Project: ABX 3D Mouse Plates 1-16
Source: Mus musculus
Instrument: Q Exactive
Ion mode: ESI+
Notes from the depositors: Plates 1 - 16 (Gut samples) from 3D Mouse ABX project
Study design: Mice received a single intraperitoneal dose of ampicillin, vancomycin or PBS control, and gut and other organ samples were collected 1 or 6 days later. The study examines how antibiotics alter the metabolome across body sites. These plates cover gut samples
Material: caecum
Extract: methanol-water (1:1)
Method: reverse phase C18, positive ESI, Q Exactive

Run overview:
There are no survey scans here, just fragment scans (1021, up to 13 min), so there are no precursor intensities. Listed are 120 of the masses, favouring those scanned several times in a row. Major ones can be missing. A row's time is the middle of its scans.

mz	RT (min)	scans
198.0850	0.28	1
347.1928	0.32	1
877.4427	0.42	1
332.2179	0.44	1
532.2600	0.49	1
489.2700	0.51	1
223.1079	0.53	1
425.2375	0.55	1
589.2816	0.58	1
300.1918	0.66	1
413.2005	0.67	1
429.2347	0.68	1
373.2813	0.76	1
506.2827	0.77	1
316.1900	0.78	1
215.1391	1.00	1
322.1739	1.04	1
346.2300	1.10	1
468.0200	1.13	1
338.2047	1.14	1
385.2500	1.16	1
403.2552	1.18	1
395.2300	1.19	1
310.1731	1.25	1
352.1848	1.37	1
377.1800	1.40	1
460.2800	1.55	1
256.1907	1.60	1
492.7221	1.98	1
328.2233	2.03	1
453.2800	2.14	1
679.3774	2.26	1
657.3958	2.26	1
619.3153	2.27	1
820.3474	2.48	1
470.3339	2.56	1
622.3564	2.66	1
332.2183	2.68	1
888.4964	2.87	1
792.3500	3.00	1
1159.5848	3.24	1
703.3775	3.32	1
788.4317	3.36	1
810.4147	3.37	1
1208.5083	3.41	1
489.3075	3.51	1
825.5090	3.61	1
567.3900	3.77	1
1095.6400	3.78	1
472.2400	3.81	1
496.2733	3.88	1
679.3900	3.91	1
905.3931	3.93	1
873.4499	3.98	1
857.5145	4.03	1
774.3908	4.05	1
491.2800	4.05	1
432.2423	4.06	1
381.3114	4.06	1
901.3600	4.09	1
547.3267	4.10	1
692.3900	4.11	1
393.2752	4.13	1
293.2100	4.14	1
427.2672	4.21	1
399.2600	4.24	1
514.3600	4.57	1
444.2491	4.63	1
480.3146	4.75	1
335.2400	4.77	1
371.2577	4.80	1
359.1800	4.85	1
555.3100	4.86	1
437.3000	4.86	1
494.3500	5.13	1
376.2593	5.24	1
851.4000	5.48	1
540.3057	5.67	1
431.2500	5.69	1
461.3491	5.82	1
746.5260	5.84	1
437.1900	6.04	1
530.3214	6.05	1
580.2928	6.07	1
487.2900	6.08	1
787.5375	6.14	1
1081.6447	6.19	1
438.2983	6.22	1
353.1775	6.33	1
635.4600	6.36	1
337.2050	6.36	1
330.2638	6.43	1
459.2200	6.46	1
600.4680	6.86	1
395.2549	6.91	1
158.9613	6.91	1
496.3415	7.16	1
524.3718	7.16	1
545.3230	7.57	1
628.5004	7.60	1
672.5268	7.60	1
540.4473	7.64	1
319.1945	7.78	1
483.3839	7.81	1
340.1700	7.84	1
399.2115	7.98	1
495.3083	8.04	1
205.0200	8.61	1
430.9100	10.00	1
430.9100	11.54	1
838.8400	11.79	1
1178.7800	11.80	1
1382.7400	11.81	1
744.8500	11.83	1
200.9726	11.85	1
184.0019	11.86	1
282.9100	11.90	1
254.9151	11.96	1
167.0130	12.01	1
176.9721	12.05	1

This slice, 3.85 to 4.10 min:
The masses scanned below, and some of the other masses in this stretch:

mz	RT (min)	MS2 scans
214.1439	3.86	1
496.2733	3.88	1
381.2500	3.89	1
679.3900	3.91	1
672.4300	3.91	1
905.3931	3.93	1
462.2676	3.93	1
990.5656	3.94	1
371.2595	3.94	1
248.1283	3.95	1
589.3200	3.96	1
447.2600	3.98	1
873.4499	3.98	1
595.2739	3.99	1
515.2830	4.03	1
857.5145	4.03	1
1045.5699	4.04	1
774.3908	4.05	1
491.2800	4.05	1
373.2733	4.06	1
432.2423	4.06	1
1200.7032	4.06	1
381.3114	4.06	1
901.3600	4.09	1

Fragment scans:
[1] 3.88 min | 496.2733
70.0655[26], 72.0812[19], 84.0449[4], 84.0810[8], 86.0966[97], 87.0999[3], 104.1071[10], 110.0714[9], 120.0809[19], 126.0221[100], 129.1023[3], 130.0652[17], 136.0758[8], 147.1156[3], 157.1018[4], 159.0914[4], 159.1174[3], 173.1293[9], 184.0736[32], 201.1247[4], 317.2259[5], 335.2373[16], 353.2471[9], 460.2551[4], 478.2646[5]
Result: Fragments with one fitting formula: 136.0758 C8H10NO+, 130.0652 C9H8N+, 120.0809 C8H10N+, 110.0714 C5H8N3+, 104.1071 C5H14NO+, 86.0966 C5H12N+, 84.0810 C5H10N+, 72.0812 C4H10N+, 70.0655 C4H8N+. Formula: undetermined. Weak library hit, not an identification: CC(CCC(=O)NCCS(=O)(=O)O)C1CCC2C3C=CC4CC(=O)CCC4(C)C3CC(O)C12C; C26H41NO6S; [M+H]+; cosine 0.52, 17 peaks.

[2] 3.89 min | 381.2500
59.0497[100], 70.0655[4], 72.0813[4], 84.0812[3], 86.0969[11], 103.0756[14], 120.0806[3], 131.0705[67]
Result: Ranked ion formulas (unconfirmed): C19H33N4O4+, score 0.65. The first would be C19H32N4O4 as [M+H]+. Under C19H33N4O4+: assigned product ions: 131.0705 C6H11O3+, 103.0756 C5H11O2+, 86.0969 C5H12N+, 70.0655 C4H8N+, 59.0497 C3H7O+. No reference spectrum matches.

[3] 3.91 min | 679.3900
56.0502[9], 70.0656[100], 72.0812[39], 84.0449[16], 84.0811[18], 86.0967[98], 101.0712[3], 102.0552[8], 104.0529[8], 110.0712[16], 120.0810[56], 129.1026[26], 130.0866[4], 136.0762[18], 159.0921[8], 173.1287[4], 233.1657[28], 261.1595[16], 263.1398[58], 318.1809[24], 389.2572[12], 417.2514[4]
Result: Fragments with one fitting formula: 159.0921 C10H11N2+, 136.0762 C8H10NO+, 129.1026 C6H13N2O+, 120.0810 C8H10N+, 110.0712 C5H8N3+, 102.0552 C4H8NO2+, 86.0967 C5H12N+, 84.0811 C5H10N+, 84.0449 C4H6NO+, 72.0812 C4H10N+, 70.0656 C4H8N+, 56.0502 C3H6N+. Formula: undetermined. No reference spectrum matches.

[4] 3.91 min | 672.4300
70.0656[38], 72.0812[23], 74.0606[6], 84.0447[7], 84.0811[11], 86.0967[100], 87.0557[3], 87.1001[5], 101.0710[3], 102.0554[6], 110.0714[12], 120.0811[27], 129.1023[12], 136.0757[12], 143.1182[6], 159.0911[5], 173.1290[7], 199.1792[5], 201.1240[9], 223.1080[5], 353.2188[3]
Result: Fragments with one fitting formula: 173.1290 C8H17N2O2+, 143.1182 C7H15N2O+, 136.0757 C8H10NO+, 129.1023 C6H13N2O+, 120.0811 C8H10N+, 110.0714 C5H8N3+, 102.0554 C4H8NO2+, 86.0967 C5H12N+, 84.0811 C5H10N+, 84.0447 C4H6NO+, 74.0606 C3H8NO+, 72.0812 C4H10N+, 70.0656 C4H8N+. Formula: undetermined. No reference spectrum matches.

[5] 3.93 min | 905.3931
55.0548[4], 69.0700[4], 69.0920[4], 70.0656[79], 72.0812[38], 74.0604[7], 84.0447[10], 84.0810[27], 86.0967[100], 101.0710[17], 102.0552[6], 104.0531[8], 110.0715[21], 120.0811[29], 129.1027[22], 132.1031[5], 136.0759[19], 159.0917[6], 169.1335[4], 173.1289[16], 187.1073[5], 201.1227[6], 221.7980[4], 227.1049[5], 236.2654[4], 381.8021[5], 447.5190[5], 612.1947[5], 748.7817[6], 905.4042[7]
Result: Fragments with one fitting formula: 173.1289 C8H17N2O2+, 159.0917 C10H11N2+, 136.0759 C8H10NO+, 129.1027 C6H13N2O+, 120.0811 C8H10N+, 110.0715 C5H8N3+, 102.0552 C4H8NO2+, 101.0710 C4H9N2O+, 86.0967 C5H12N+, 84.0810 C5H10N+, 84.0447 C4H6NO+, 74.0604 C3H8NO+, 72.0812 C4H10N+, 70.0656 C4H8N+. Formula: undetermined. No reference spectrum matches.

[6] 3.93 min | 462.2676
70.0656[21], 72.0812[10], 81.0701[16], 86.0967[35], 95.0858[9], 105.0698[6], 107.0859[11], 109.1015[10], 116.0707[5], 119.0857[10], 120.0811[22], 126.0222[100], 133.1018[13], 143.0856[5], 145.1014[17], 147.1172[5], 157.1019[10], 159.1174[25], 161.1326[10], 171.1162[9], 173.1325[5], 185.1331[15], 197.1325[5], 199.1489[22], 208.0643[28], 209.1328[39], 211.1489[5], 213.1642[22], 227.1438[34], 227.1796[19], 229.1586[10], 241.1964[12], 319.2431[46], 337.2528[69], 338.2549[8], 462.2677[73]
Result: Tentative composition C26H40NO4S+. Confidence 0.64.
Assigned peaks:
- 70.0656 C4H8N+
- 72.0812 C4H10N+
- 81.0701 C6H9+
- 86.0967 C5H12N+
- 95.0858 C7H11+
- 105.0698 C8H9+
- 107.0859 C8H11+
- 109.1015 C8H13+
- 116.0707 C5H10NO2+
- 119.0857 C9H11+
- 120.0811 C8H10N+
- 126.0222 C2H8NO3S+
- 133.1018 C10H13+
- 143.0856 C11H11+
- 145.1014 C11H13+
- 147.1172 C11H15+
- 157.1019 C12H13+
- 159.1174 C12H15+
- 161.1326 C12H17+
- 171.1162 C13H15+
- 173.1325 C13H17+
- 185.1331 C14H17+
- 197.1325 C15H17+
- 199.1489 C15H19+
- 208.0643 C7H14NO4S+
- 209.1328 C16H17+
- 211.1489 C16H19+
- 213.1642 C16H21+
- 227.1438 C16H19O+
- 227.1796 C17H23+
- 229.1586 C16H21O+
- 241.1964 C18H25+
- 319.2431 C24H31+
- 337.2528 C24H33O+ loss of C2H7NO3S
- 462.2677 C26H40NO4S+ (precursor)

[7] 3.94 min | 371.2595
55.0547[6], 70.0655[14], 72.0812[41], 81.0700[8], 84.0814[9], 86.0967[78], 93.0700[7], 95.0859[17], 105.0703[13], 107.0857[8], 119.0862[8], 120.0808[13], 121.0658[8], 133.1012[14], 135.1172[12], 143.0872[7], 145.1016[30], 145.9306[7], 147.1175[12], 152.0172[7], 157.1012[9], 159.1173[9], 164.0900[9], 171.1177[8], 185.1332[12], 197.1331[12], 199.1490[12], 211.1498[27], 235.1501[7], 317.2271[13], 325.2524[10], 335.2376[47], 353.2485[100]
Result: Losses from the precursor: H2O to 353.2485, 3 H2O to 317.2271. Fragments with one fitting formula: 171.1177 C13H15+, 159.1173 C12H15+, 157.1012 C12H13+, 147.1175 C11H15+, 145.1016 C11H13+, 135.1172 C10H15+, 133.1012 C10H13+, 120.0808 C8H10N+, 119.0862 C9H11+, 107.0857 C8H11+, 105.0703 C8H9+, 95.0859 C7H11+, 93.0700 C7H9+, 86.0967 C5H12N+, 84.0814 C5H10N+, 81.0700 C6H9+, 72.0812 C4H10N+, 70.0655 C4H8N+, 55.0547 C4H7+. Formula: undetermined. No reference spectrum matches.

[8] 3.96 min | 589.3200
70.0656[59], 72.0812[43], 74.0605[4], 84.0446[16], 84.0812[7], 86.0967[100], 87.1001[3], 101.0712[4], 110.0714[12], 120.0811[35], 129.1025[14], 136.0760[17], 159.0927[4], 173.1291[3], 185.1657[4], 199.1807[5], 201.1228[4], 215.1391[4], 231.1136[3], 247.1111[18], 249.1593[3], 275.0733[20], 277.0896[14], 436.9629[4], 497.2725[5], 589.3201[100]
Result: Fragments with one fitting formula: 136.0760 C8H10NO+, 129.1025 C6H13N2O+, 120.0811 C8H10N+, 110.0714 C5H8N3+, 86.0967 C5H12N+, 84.0812 C5H10N+, 84.0446 C4H6NO+, 72.0812 C4H10N+, 70.0656 C4H8N+. Ranked ion formulas (unconfirmed): C25H45N6O10+, score 0.12. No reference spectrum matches.

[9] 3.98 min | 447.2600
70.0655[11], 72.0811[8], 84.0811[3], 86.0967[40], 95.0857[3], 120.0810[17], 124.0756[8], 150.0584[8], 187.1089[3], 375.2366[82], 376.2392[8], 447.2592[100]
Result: Tentative composition C23H35N4O5+. This ion alone may not settle the call.

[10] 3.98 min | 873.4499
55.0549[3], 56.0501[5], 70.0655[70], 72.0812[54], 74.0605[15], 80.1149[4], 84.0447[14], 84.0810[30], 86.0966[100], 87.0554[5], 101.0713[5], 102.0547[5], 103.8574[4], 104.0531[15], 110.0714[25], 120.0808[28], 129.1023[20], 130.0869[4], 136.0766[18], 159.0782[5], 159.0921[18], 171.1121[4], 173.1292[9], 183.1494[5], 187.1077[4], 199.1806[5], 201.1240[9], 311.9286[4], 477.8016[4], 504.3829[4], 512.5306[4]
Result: Ion C43H62N8NaO10+, likely [M+Na]+ of C43H62N8O10; structure open. This ion alone may not settle the call. Confidence 0.80.
Assigned peaks:
- 56.0501 C3H6N+
- 70.0655 C4H8N+
- 72.0812 C4H10N+
- 74.0605 C3H8NO+
- 84.0447 C4H6NO+
- 84.0810 C5H10N+
- 86.0966 C5H12N+
- 87.0554 C3H7N2O+
- 101.0713 C4H9N2O+
- 102.0547 C4H8NO2+
- 110.0714 C5H8N3+
- 120.0808 C8H10N+
- 129.1023 C6H13N2O+
- 136.0766 C8H10NO+
- 159.0782 C9H12NaO+
- 159.0921 C10H11N2+
- 173.1292 C8H17N2O2+
- 183.1494 C10H19N2O+
- 187.1077 C8H15N2O3+
- 199.1806 C11H23N2O+
- 201.1240 C9H17N2O3+

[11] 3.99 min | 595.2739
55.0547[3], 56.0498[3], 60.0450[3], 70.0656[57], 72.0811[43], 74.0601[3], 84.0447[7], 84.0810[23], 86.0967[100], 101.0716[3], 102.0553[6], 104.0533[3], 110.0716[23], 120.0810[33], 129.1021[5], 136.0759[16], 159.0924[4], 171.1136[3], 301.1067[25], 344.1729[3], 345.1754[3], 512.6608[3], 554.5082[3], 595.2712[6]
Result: Fragments with one fitting formula: 136.0759 C8H10NO+, 120.0810 C8H10N+, 110.0716 C5H8N3+, 102.0553 C4H8NO2+, 86.0967 C5H12N+, 84.0810 C5H10N+, 84.0447 C4H6NO+, 72.0811 C4H10N+, 70.0656 C4H8N+. Formula: undetermined. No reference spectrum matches.

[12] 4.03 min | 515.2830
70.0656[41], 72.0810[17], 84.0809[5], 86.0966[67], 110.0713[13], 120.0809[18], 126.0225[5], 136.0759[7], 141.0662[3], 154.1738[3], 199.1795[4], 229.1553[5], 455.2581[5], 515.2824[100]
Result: Fragments with one fitting formula: 136.0759 C8H10NO+, 120.0809 C8H10N+, 110.0713 C5H8N3+, 86.0966 C5H12N+, 84.0809 C5H10N+, 72.0810 C4H10N+, 70.0656 C4H8N+. Formula: undetermined. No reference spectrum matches.

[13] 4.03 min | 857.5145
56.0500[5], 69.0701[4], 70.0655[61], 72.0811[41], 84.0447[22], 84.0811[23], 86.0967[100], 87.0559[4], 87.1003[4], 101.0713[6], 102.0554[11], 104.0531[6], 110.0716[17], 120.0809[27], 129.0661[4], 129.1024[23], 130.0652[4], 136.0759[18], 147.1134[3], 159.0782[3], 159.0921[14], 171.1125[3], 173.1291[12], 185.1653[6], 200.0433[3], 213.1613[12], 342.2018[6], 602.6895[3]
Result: Fragments with one fitting formula: 173.1291 C8H17N2O2+, 159.0921 C10H11N2+, 136.0759 C8H10NO+, 129.1024 C6H13N2O+, 120.0809 C8H10N+, 110.0716 C5H8N3+, 102.0554 C4H8NO2+, 101.0713 C4H9N2O+, 86.0967 C5H12N+, 84.0811 C5H10N+, 84.0447 C4H6NO+, 72.0811 C4H10N+, 70.0655 C4H8N+. Formula: undetermined. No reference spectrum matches.

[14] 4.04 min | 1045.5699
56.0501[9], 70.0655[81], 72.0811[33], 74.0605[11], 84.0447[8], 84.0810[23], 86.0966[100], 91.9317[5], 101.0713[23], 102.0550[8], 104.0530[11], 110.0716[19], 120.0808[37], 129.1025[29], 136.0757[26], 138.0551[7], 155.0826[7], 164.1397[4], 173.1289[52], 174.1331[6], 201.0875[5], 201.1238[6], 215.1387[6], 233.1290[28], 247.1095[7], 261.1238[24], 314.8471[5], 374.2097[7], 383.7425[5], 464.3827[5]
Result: Tentative composition C52H89N2O15S2+. This ion alone may not settle the call. Confidence 0.68.
Assigned peaks:
- 56.0501 C3H6N+
- 70.0655 C4H8N+
- 72.0811 C4H10N+
- 74.0605 C3H8NO+
- 84.0447 C4H6NO+
- 84.0810 C5H10N+
- 86.0966 C5H12N+
- 101.0713 C4H9N2O+
- 102.0550 C4H8NO2+
- 104.0530 C4H10NS+
- 120.0808 C8H10N+
- 129.1025 C6H13N2O+
- 136.0757 C8H10NO+
- 138.0551 C7H8NO2+
- 155.0826 C7H11N2O2+
- 173.1289 C8H17N2O2+
- 201.0875 C8H13N2O4+
- 201.1238 C9H17N2O3+
- 215.1387 C10H19N2O3+
- 233.1290 C13H17N2O2+
- 261.1238 C14H17N2O3+

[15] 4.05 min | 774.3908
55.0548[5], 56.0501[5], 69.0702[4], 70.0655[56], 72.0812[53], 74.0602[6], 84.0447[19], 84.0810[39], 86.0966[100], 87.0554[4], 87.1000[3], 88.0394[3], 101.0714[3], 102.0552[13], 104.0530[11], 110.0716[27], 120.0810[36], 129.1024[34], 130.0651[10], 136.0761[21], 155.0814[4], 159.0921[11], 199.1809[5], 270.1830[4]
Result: Fragments with one fitting formula: 159.0921 C10H11N2+, 136.0761 C8H10NO+, 130.0651 C9H8N+, 129.1024 C6H13N2O+, 120.0810 C8H10N+, 110.0716 C5H8N3+, 102.0552 C4H8NO2+, 86.0966 C5H12N+, 84.0810 C5H10N+, 84.0447 C4H6NO+, 74.0602 C3H8NO+, 72.0812 C4H10N+, 70.0655 C4H8N+, 55.0548 C4H7+. Formula: undetermined. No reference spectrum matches.

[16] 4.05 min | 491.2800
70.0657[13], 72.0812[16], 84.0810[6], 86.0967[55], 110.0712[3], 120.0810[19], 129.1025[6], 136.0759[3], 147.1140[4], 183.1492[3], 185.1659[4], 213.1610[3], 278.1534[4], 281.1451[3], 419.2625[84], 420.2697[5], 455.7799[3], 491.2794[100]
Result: Fragments with one fitting formula: 129.1025 C6H13N2O+, 120.0810 C8H10N+, 86.0967 C5H12N+, 84.0810 C5H10N+, 72.0812 C4H10N+, 70.0657 C4H8N+. Ranked ion formulas (unconfirmed): C32H35N4O+, score 0.12. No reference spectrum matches.

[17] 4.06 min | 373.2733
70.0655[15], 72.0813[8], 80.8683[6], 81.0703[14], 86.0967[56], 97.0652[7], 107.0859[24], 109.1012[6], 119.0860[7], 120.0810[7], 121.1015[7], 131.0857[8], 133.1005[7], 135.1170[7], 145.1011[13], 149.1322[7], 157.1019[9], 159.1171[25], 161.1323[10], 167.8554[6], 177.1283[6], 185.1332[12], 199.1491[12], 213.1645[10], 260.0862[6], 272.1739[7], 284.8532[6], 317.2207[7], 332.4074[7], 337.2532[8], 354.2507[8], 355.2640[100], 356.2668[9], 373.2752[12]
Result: Losses from the precursor: H2O to 355.2640. Fragments with one fitting formula: 161.1323 C12H17+, 159.1171 C12H15+, 157.1019 C12H13+, 149.1322 C11H17+, 145.1011 C11H13+, 135.1170 C10H15+, 131.0857 C10H11+, 121.1015 C9H13+, 120.0810 C8H10N+, 119.0860 C9H11+, 109.1012 C8H13+, 107.0859 C8H11+, 97.0652 C6H9O+, 86.0967 C5H12N+, 81.0703 C6H9+, 72.0813 C4H10N+, 70.0655 C4H8N+. Formula: undetermined. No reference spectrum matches.

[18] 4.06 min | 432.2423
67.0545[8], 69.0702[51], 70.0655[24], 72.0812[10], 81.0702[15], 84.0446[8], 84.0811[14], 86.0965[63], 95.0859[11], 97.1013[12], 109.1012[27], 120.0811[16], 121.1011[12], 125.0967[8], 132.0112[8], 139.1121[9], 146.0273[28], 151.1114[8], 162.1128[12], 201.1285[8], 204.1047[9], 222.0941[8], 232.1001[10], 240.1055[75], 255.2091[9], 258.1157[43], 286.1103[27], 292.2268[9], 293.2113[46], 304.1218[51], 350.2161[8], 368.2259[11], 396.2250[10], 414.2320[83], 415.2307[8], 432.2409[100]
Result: Tentative composition C21H38NO6S+. Confidence 0.73.
Assigned peaks:
- 67.0545 C5H7+
- 69.0702 C5H9+
- 70.0655 C4H8N+
- 72.0812 C4H10N+
- 81.0702 C6H9+
- 84.0446 C4H6NO+
- 84.0811 C5H10N+
- 86.0965 C5H12N+
- 95.0859 C7H11+
- 97.1013 C7H13+
- 109.1012 C8H13+
- 120.0811 C8H10N+
- 121.1011 C9H13+
- 125.0967 C8H13O+
- 132.0112 C4H6NO2S+
- 139.1121 C9H15O+
- 146.0273 C5H8NO2S+
- 151.1114 C10H15O+
- 162.1128 C7H16NO3+
- 201.1285 C14H17O+
- 204.1047 C9H18NO2S+
- 222.0941 C12H16NOS+
- 232.1001 C10H18NO3S+
- 240.1055 C12H18NO2S+ loss of C9H20O4
- 258.1157 C12H20NO3S+ loss of C9H18O3
- 286.1103 C13H20NO4S+ loss of C8H18O2
- 292.2268 C18H30NO2+ loss of C3H8O4S
- 293.2113 C18H29O3+ loss of C3H9NO3S
- 304.1218 C13H22NO5S+ loss of C8H16O
- 350.2161 C20H32NO2S+
- 368.2259 C20H34NO3S+ loss of CH2O2 + H2O
- 414.2320 C21H36NO5S+ loss of H2O
- 432.2409 C21H38NO6S+ (precursor)

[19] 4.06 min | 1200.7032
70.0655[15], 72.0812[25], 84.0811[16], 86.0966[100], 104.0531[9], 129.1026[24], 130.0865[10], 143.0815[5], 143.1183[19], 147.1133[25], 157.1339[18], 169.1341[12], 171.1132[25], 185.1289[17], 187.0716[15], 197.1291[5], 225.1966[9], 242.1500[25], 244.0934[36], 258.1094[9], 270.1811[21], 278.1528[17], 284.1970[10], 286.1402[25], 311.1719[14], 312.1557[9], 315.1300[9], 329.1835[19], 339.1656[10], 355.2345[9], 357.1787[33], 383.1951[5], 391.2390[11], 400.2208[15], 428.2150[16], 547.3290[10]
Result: Fragments with one fitting formula: 171.1132 C8H15N2O2+, 169.1341 C9H17N2O+, 157.1339 C8H17N2O+, 147.1133 C6H15N2O2+, 143.1183 C7H15N2O+, 130.0865 C6H12NO2+, 129.1026 C6H13N2O+, 86.0966 C5H12N+, 84.0811 C5H10N+, 72.0812 C4H10N+, 70.0655 C4H8N+. Formula: undetermined. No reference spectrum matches.

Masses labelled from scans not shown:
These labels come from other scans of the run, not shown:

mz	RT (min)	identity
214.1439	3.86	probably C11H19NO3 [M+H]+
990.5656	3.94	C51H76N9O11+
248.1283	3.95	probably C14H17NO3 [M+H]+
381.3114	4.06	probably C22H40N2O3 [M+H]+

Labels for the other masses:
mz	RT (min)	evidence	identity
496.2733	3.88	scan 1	not assigned
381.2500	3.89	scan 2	not assigned
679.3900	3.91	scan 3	not assigned
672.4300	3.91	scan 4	not assigned
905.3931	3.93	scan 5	not assigned
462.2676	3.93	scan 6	tentatively C26H40NO4S+
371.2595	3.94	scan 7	not assigned
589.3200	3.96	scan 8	not assigned
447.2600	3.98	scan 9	tentatively C23H35N4O5+
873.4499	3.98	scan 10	probably C43H62N8O10 [M+Na]+
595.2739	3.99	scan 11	not assigned
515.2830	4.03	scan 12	not assigned
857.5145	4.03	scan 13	not assigned
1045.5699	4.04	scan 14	tentatively C52H89N2O15S2+
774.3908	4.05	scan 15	not assigned
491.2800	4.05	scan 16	not assigned
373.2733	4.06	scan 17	not assigned
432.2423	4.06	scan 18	tentatively C21H38NO6S+
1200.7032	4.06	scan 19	not assigned
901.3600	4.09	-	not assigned